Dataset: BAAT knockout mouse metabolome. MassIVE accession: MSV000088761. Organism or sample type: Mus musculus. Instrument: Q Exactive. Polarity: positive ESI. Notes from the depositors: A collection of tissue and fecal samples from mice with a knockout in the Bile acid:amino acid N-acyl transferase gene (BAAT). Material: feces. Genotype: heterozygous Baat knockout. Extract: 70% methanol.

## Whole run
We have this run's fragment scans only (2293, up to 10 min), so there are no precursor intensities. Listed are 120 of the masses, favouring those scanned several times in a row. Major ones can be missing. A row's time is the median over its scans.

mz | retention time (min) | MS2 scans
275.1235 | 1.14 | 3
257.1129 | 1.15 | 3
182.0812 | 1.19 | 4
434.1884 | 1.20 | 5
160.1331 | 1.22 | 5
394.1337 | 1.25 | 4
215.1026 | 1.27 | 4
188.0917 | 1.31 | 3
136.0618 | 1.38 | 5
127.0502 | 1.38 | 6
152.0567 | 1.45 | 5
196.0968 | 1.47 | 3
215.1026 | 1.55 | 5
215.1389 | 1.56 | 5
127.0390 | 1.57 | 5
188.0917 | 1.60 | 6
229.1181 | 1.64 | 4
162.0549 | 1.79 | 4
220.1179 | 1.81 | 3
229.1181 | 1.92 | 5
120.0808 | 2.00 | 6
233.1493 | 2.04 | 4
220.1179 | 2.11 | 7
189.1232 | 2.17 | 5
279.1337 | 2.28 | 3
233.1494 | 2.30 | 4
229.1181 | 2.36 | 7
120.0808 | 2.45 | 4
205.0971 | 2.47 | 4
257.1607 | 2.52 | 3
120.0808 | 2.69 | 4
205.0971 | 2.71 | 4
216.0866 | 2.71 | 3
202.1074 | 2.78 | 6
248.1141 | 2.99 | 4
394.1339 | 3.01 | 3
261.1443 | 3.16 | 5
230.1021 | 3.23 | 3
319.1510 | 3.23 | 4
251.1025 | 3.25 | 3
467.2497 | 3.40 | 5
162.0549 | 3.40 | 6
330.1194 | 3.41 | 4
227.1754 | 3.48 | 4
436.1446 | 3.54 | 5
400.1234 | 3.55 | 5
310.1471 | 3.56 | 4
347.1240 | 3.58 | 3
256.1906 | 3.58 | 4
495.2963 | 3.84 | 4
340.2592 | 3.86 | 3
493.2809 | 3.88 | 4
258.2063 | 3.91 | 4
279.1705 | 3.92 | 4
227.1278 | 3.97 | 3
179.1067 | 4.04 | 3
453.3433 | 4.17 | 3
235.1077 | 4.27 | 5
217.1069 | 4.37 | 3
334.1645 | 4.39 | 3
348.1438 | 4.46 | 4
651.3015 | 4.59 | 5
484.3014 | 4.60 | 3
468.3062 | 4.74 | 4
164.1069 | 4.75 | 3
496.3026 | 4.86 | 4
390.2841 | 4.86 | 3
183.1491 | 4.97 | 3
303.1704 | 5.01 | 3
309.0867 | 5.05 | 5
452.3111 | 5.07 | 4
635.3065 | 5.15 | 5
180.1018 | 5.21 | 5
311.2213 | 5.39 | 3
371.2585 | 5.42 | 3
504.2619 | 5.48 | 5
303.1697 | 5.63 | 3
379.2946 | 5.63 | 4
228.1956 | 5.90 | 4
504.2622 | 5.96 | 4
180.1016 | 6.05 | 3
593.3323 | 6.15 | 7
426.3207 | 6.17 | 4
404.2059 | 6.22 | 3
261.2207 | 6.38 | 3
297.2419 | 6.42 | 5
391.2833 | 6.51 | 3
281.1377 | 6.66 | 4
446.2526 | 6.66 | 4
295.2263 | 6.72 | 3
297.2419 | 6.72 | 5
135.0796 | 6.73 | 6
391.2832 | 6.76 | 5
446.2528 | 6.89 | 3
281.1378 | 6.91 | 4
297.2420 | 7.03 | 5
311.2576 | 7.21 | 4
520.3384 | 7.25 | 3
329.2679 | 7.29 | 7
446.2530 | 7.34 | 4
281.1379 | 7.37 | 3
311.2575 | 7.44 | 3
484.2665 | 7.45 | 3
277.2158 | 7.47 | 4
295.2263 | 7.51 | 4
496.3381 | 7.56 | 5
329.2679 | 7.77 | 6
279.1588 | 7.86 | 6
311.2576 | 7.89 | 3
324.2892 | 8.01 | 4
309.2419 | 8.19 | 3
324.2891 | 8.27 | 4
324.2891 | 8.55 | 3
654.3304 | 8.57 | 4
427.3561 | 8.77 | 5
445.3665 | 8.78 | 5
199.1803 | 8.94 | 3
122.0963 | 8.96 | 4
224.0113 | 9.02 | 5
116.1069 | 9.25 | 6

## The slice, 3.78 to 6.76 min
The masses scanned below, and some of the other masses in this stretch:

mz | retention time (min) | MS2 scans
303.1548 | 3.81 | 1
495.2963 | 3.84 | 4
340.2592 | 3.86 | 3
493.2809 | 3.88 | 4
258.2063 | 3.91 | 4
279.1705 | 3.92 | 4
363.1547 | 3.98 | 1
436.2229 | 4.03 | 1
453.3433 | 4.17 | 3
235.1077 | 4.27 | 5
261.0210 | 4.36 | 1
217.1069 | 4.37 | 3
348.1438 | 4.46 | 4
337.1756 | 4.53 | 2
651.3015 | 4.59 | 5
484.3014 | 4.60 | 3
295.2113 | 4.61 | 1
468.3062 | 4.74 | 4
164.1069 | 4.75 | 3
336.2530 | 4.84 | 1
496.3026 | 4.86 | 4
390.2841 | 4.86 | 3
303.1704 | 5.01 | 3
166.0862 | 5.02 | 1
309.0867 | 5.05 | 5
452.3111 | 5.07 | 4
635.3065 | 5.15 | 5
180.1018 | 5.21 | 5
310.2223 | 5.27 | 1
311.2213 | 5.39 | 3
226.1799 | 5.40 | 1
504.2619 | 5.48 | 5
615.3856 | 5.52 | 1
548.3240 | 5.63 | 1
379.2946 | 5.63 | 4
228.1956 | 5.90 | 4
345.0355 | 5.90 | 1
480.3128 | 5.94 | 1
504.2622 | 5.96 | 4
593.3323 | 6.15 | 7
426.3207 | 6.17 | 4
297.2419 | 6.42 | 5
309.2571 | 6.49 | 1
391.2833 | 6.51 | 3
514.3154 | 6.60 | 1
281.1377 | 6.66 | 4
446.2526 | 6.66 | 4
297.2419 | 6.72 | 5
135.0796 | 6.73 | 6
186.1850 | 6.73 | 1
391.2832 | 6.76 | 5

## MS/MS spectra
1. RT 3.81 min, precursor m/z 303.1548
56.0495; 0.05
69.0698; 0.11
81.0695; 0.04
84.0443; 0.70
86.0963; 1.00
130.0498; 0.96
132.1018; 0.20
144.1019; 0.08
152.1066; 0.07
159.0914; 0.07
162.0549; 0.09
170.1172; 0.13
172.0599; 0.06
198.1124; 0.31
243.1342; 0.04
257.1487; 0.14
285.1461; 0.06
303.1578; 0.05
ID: C13H23N2O6+; most likely C13H22N2O6 as [M+H]+. No structure assigned. Class: Carboxylic acids and derivatives.
Candidates for C13H22N2O6 [M+H]+, with the chance of each: CC(=O)NC(CCC(=O)NC(CC(C)C)C(=O)O)C(=O)O (in silico): 0.19 | not listed: 0.81
Peak assignments: 303.1578 = C13H23N2O6+ precursor | 257.1487 = C12H21N2O4+ loss of CH2O2 | 243.1342 = C11H19N2O4+ loss of C2H4O2 | 198.1124 = C10H16NO3+ | 172.0599 = C7H10NO4+ | 170.1172 = C9H16NO2+ | 162.0549 = C9H8NO2+ | 159.0914 = C10H11N2+ | 152.1066 = C9H14NO+ | 144.1019 = C7H14NO2+ | 132.1018 = C6H14NO2+ | 130.0498 = C5H8NO3+ | 86.0963 = C5H12N+ | 84.0443 = C4H6NO+ | 81.0695 = C6H9+ | 69.0698 = C5H9+ | 56.0495 = C3H6N+

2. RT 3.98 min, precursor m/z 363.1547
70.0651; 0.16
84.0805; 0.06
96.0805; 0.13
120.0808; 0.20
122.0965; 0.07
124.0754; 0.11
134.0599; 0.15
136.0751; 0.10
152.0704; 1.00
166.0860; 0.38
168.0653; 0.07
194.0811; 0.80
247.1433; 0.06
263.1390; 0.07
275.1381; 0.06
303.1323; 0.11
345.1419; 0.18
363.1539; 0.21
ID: C18H23N2O6+; most likely C18H22N2O6 as [M+H]+. No structure assigned.
Peak assignments: 363.1539 = C18H23N2O6+ precursor | 303.1323 = C16H19N2O4+ loss of C2H4O2 | 275.1381 = C15H19N2O3+ loss of C3H4O3 | 263.1390 = C14H19N2O3+ | 247.1433 = C14H19N2O2+ | 194.0811 = C10H12NO3+ | 168.0653 = C8H10NO3+ | 166.0860 = C9H12NO2+ | 152.0704 = C8H10NO2+ | 136.0751 = C8H10NO+ | 134.0599 = C8H8NO+ | 124.0754 = C7H10NO+ | 122.0965 = C8H12N+ | 120.0808 = C8H10N+ | 96.0805 = C6H10N+ | 84.0805 = C5H10N+ | 70.0651 = C4H8N+

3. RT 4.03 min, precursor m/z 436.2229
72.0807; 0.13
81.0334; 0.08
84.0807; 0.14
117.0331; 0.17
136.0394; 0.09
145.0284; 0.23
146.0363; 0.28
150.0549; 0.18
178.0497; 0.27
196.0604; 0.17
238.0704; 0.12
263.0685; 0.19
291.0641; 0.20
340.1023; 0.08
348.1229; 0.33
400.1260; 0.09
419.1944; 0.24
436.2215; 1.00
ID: C25H30N3O4+; most likely C25H29N3O4 as [M+H]+. No structure assigned.
Candidates for C25H29N3O4 [M+H]+, with the chance of each: Cadabicine, O=C1C=Cc2ccc(O)c(c2)Oc2ccc(cc2)C=CC(=O)NCCCNCCCCN1: 0.28 | O=C1C=Cc2ccc(cc2)Oc2cc(ccc2O)C=CC(=O)NCCCNCCCCN1 (in silico): 0.09 | not listed: 0.63
Peak assignments: 436.2215 = C25H30N3O4+ precursor | 419.1944 = C25H27N2O4+ loss of NH3 | 348.1229 = C21H18NO4+ loss of C4H12N2 | 291.0641 = C18H11O4+ | 263.0685 = C15H9N3O2+• | 196.0604 = C9H10NO4+ | 178.0497 = C9H8NO3+ | 150.0549 = C8H8NO2+ | 146.0363 = C9H6O2+• | 145.0284 = C9H5O2+ | 136.0394 = C7H6NO2+ | 117.0331 = C8H5O+ | 84.0807 = C5H10N+ | 81.0334 = C5H5O+ | 72.0807 = C4H10N+

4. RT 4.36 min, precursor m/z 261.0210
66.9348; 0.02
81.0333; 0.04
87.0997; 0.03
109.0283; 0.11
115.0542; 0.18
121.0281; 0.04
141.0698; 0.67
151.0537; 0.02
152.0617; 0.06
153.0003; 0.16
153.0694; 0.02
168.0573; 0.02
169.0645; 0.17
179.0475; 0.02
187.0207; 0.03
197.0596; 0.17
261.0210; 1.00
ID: C13H9O4S+; most likely C13H8O4S as [M+H]+. No structure assigned.
Candidates for C13H8O4S [M+H]+, with the chance of each: O=C1Oc2ccccc2S(=O)(=O)c2ccccc21 (in silico): 0.07 | 3-hydroxy-10,10-dioxothioxanthen-9-one, O=C1c2ccccc2S(=O)(=O)c2cc(O)ccc21: 0.06 | O=C1c2ccccc2OS(=O)(=O)c2ccccc21 (in silico): 0.05 | 10,10-dioxophenoxathiine-3-carbaldehyde, O=Cc1ccc2c(c1)Oc1ccccc1S2(=O)=O: 0.03 | not listed: 0.79
Peak assignments: 261.0210 = C13H9O4S+ precursor | 197.0596 = C13H9O2+ loss of O2S | 169.0645 = C12H9O+ loss of CO3S | 153.0003 = C7H5O2S+ | 141.0698 = C11H9+ | 121.0281 = C7H5O2+ | 115.0542 = C9H7+ | 109.0283 = C6H5O2+ | 81.0333 = C5H5O+

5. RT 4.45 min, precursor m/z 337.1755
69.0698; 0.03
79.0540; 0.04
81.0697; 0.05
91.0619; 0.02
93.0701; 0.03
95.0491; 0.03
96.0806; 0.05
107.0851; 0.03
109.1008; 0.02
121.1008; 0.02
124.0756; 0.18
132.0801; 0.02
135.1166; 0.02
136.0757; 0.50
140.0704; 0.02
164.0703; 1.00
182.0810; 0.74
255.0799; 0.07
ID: Composition C17H25N2O5+; not identified further. Another ion of the same compound would help confirm this.
Peak assignments: 182.0810 = C9H12NO3+ | 164.0703 = C9H10NO2+ | 136.0757 = C8H10NO+ | 124.0756 = C7H10NO+ | 96.0806 = C6H10N+ | 81.0697 = C6H9+

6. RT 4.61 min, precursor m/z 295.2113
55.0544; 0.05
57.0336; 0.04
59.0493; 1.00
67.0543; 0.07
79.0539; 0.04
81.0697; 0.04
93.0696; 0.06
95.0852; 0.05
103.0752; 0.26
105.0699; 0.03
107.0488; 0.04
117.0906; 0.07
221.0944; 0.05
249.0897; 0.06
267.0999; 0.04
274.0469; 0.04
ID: C14H31O6+; most likely C14H30O6 as [M+H]+. No structure assigned. Class: Organooxygen compounds.
Candidates for C14H30O6 [M+H]+, with the chance of each: 1,4-bis[2-(2-methoxyethoxy)ethoxy]butane, COCCOCCOCCCCOCCOCCOC: 0.06 | CC(O)COC(C)COCCOCC(C)OCC(C)O: 0.05 | not listed: 0.89
Peak assignments: 117.0906 = C6H13O2+ | 107.0488 = C7H7O+ | 103.0752 = C5H11O2+ | 95.0852 = C7H11+ | 93.0696 = C7H9+ | 81.0697 = C6H9+ | 67.0543 = C5H7+ | 59.0493 = C3H7O+ | 57.0336 = C3H5O+ | 55.0544 = C4H7+

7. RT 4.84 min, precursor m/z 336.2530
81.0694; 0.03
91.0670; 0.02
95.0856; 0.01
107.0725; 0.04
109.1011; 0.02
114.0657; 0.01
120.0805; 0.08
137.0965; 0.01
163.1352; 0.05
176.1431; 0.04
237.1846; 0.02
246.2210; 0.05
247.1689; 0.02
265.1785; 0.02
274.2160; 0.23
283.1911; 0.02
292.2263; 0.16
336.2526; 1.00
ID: Composition C20H34NO3+; not identified further.
Peak assignments: 336.2526 = C20H34NO3+ precursor | 292.2263 = C18H30NO2+ loss of C2H4O | 274.2160 = C18H28NO+ loss of C2H6O2 | 265.1785 = C16H25O3+ loss of C4H9N | 247.1689 = C16H23O2+ loss of C4H11NO | 246.2210 = C17H28N+ loss of C3H6O3 | 237.1846 = C15H25O2+ loss of C5H9NO | 176.1431 = C12H18N+ | 163.1352 = C11H17N+• | 137.0965 = C9H13O+ | 120.0805 = C8H10N+ | 109.1011 = C8H13+ | 107.0725 = C7H9N+• | 95.0856 = C7H11+ | 81.0694 = C6H9+

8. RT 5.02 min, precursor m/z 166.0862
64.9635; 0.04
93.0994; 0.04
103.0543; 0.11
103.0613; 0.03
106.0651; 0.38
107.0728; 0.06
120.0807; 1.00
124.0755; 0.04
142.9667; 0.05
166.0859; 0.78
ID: Composition C9H12NO2+; not identified further.
Peak assignments: 166.0859 = C9H12NO2+ precursor | 124.0755 = C7H10NO+ loss of C2H2O | 120.0807 = C8H10N+ loss of CH2O2 | 106.0651 = C7H8N+ loss of C2H4O2 | 103.0543 = C8H7+ loss of CH5NO2

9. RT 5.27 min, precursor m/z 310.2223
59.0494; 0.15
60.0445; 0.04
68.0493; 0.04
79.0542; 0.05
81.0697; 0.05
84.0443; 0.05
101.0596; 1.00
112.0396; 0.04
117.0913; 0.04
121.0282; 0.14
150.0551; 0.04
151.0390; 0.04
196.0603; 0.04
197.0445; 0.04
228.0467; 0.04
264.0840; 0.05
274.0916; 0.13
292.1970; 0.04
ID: C14H32NO6+; most likely C14H28O6 as [M+NH4]+. No structure assigned.
Candidates for C14H28O6 [M+NH4]+, with the chance of each: CC(=O)OCC(C)OCC(C)OCC(C)OCC(C)O (in silico): 0.06 | CC(=O)OC(C)COC(C)COC(C)COC(C)CO (in silico): 0.04 | not listed: 0.90
Peak assignments: 121.0282 = C7H5O2+ | 117.0913 = C6H13O2+ | 101.0596 = C5H9O2+ | 81.0697 = C6H9+ | 79.0542 = C6H7+ | 59.0494 = C3H7O+

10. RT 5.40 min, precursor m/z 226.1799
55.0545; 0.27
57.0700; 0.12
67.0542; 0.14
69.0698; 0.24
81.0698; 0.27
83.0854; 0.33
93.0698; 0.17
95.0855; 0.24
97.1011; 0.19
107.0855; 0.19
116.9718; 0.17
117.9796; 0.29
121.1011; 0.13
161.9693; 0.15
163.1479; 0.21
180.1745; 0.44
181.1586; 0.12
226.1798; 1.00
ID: Composition C13H24NO2+; not identified further.
Peak assignments: 226.1798 = C13H24NO2+ precursor | 181.1586 = C12H21O+ loss of CH3NO | 180.1745 = C12H22N+ loss of CH2O2 | 163.1479 = C12H19+ loss of CH5NO2 | 121.1011 = C9H13+ | 107.0855 = C8H11+ | 97.1011 = C7H13+ | 95.0855 = C7H11+ | 93.0698 = C7H9+ | 83.0854 = C6H11+ | 81.0698 = C6H9+ | 69.0698 = C5H9+ | 67.0542 = C5H7+ | 57.0700 = C4H9+ | 55.0545 = C4H7+

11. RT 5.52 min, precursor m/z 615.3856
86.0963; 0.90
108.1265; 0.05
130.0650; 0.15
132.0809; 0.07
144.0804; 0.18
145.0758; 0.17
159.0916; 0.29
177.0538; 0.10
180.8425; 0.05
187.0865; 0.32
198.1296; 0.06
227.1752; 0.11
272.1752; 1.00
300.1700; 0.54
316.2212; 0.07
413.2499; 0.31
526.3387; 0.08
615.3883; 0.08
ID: C32H51N6O6+; most likely C32H50N6O6 as [M+H]+. No structure assigned. Class: Polypeptides.
Candidates for C32H50N6O6 [M+H]+, with the chance of each: CC(C)CC(N)C(=O)NC(Cc1c[nH]c2ccccc12)C(=O)NC(CC(C)C)C(=O)NC(CC(C)C)C(=O)NC(C)C(=O)O (in silico): 0.05 | CCC(C)C(NC(=O)C(CC(C)C)NC(=O)C(Cc1c[nH]c2ccccc12)NC(=O)C(N)CC(C)C)C(=O)NC(C)C(=O)O (in silico): 0.05 | CCC(C)C(NC(=O)C(Cc1c[nH]c2ccccc12)NC(=O)C(N)CC(C)C)C(=O)NC(CC(C)C)C(=O)NC(C)C(=O)O (in silico): 0.04 | CCC(C)C(N)C(=O)NC(Cc1c[nH]c2ccccc12)C(=O)NC(CC(C)C)C(=O)NC(C(=O)NC(C)C(=O)O)C(C)CC (in silico): 0.04 | CCC(C)C(N)C(=O)NC(Cc1c[nH]c2ccccc12)C(=O)NC(CC(C)C)C(=O)NC(CC(C)C)C(=O)NC(C)C(=O)O (in silico): 0.03 | not listed: 0.79
Peak assignments: 615.3883 = C32H51N6O6+ precursor | 526.3387 = C29H44N5O4+ loss of C3H7NO2 | 413.2499 = C18H33N6O5+ | 300.1700 = C17H22N3O2+ | 272.1752 = C16H22N3O+ | 227.1752 = C12H23N2O2+ | 187.0865 = C11H11N2O+ | 177.0538 = C10H9O3+ | 159.0916 = C10H11N2+ | 145.0758 = C9H9N2+ | 144.0804 = C10H10N+ | 132.0809 = C9H10N+ | 130.0650 = C9H8N+ | 86.0963 = C5H12N+

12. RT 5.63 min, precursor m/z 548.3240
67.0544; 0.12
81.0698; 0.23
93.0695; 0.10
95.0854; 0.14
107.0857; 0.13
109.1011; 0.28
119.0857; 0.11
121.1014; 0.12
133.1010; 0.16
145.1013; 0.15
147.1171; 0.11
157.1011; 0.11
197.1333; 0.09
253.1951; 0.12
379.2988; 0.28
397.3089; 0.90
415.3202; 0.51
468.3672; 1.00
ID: Composition C27H50NO8S+; not identified further.
Peak assignments: 468.3672 = C27H50NO5+ loss of SO3 | 253.1951 = C19H25+ | 157.1011 = C12H13+ | 147.1171 = C11H15+ | 145.1013 = C11H13+ | 133.1010 = C10H13+ | 121.1014 = C9H13+ | 119.0857 = C9H11+ | 109.1011 = C8H13+ | 107.0857 = C8H11+ | 95.0854 = C7H11+ | 93.0695 = C7H9+ | 81.0698 = C6H9+ | 67.0544 = C5H7+

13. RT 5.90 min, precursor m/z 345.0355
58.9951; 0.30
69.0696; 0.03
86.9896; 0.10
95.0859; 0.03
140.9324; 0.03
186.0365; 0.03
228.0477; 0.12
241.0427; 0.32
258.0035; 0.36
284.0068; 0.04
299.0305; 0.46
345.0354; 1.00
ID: C16H13N2O3S2+; most likely C16H12N2O3S2 as [M+H]+. No structure assigned.
Candidates for C16H12N2O3S2 [M+H]+, with the chance of each: COc1ccc2c(ccc3nc(C4=NC(C(=O)O)CS4)sc32)c1 (in silico): 0.14 | O=C(O)C1CSC(C2=NC3=CC(C=c4cc(O)ccc4=C3)S2)=N1: 0.03 | not listed: 0.83
Peak assignments: 345.0354 = C16H13N2O3S2+ precursor | 299.0305 = C15H11N2OS2+ loss of CH2O2 | 258.0035 = C13H8NOS2+ loss of C3H5NO2 | 241.0427 = C13H9N2OS+ | 228.0477 = C13H10NOS+ | 186.0365 = C11H8NS+ | 86.9896 = C3H3OS+ | 58.9951 = C2H3S+

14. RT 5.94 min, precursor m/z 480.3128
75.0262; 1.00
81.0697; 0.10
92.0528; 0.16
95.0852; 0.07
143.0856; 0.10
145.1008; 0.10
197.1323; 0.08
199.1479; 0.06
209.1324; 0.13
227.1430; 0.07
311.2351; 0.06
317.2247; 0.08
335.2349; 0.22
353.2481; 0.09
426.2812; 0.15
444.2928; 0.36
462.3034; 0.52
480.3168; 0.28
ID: C27H46NO4S+; most likely C27H45NO4S as [M+H]+. No structure assigned. Class: Steroids and steroid derivatives.
Candidates for C27H45NO4S [M+H]+, with the chance of each: CSCCNC(=O)CCC(C)C1CCC2C3C(O)CC4CC(O)CCC4(C)C3CC(=O)C12C (in silico): 0.14 | not listed: 0.86
Peak assignments: 480.3168 = C27H46NO4S+ precursor | 462.3034 = C27H44NO3S+ loss of H2O | 444.2928 = C27H42NO2S+ loss of 2 H2O | 426.2812 = C27H40NOS+ loss of 3 H2O | 353.2481 = C24H33O2+ | 317.2247 = C24H29+ | 227.1430 = C16H19O+ | 209.1324 = C16H17+ | 199.1479 = C15H19+ | 197.1323 = C15H17+ | 145.1008 = C11H13+ | 143.0856 = C11H11+ | 95.0852 = C7H11+ | 92.0528 = C3H10NS+ | 81.0697 = C6H9+ | 75.0262 = C3H7S+

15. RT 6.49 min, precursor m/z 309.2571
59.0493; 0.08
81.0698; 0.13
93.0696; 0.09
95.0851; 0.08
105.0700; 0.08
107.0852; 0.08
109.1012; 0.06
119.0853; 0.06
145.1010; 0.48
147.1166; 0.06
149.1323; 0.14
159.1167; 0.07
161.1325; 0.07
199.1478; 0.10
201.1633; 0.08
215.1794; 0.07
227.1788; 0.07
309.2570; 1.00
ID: Composition C23H33+; not identified further. May be an in-source fragment.
Peak assignments: 309.2570 = C23H33+ precursor | 227.1788 = C17H23+ loss of C6H10 | 215.1794 = C16H23+ loss of C7H10 | 201.1633 = C15H21+ | 199.1478 = C15H19+ | 161.1325 = C12H17+ | 159.1167 = C12H15+ | 149.1323 = C11H17+ | 147.1166 = C11H15+ | 145.1010 = C11H13+ | 119.0853 = C9H11+ | 109.1012 = C8H13+ | 107.0852 = C8H11+ | 105.0700 = C8H9+ | 95.0851 = C7H11+ | 93.0696 = C7H9+ | 81.0698 = C6H9+

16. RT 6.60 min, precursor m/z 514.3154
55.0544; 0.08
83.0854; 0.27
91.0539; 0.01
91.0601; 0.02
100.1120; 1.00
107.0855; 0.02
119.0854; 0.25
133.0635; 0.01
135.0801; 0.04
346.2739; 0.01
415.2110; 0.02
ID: Tentative composition C30H44NO6+.
Peak assignments: 119.0854 = C9H11+ | 100.1120 = C6H14N+ | 83.0854 = C6H11+ | 55.0544 = C4H7+

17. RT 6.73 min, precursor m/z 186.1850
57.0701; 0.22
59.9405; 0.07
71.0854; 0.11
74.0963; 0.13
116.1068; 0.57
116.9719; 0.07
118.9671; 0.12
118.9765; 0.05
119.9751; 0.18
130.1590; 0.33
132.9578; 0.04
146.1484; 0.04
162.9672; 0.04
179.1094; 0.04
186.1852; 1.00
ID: C11H24NO+; most likely C11H23NO as [M+H]+. No structure assigned.
Candidates for C11H23NO [M+H]+, with the chance of each: CCC(C)CNC(=O)C(C)C(C)C (in silico): 0.11 | 3-methyl-N-(2-methylbutyl)pentanamide, CCC(C)CNC(=O)CC(C)CC: 0.10 | N-[(2S)-2-methylbutyl]hexanamide, CCCCCC(=O)NCC(C)CC: 0.08 | N-pentylhexanamide, CCCCCNC(=O)CCCCC: 0.06 | not listed: 0.65
Peak assignments: 186.1852 = C11H24NO+ precursor | 130.1590 = C8H20N+ loss of C3H4O | 116.1068 = C6H14NO+ loss of C5H10 | 74.0963 = C4H12N+ | 71.0854 = C5H11+ | 57.0701 = C4H9+

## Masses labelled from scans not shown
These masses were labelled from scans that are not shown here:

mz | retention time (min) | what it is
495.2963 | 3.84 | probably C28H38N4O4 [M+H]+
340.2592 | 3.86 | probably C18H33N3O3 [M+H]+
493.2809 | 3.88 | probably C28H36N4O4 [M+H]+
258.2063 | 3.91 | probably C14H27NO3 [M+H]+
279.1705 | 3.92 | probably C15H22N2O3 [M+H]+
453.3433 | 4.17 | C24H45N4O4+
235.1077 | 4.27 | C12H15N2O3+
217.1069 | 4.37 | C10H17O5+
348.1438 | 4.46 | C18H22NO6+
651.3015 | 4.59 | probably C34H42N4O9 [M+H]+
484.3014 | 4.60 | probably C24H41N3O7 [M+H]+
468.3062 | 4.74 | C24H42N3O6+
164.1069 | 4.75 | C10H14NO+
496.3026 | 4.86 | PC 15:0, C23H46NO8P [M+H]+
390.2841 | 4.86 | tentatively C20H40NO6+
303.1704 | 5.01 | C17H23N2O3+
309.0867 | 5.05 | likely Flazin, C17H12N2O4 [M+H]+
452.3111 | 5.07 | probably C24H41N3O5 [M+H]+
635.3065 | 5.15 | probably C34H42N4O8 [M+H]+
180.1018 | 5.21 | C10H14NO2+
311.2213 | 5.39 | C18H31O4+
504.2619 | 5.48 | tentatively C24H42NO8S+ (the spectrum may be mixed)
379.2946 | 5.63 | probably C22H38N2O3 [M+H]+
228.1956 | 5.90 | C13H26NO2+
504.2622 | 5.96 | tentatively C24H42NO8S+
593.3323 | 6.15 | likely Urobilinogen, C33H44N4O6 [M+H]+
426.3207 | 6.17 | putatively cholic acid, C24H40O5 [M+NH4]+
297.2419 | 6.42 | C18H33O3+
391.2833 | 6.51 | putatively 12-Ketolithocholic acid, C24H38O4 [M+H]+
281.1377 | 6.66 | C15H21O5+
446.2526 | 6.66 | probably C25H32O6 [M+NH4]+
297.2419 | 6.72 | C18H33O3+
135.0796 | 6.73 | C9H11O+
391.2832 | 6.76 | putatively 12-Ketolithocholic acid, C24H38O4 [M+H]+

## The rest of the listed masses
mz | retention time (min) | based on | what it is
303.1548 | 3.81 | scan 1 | probably C13H22N2O6 [M+H]+
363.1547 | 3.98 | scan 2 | probably C18H22N2O6 [M+H]+
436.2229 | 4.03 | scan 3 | probably C25H29N3O4 [M+H]+
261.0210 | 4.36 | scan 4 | probably C13H8O4S [M+H]+
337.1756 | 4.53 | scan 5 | probably C17H25N2O5+
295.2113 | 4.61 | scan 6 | probably C14H30O6 [M+H]+
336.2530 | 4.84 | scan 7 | C20H34NO3+
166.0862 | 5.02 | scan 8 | C9H12NO2+
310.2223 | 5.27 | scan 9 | probably C14H28O6 [M+NH4]+
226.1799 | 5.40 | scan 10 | C13H24NO2+
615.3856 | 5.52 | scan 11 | probably C32H50N6O6 [M+H]+
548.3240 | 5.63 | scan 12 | C27H50NO8S+
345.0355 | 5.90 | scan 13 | probably C16H12N2O3S2 [M+H]+
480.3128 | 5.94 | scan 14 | probably C27H45NO4S [M+H]+
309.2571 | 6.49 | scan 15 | C23H33+
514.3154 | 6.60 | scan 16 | tentatively C30H44NO6+
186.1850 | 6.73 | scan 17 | probably C11H23NO [M+H]+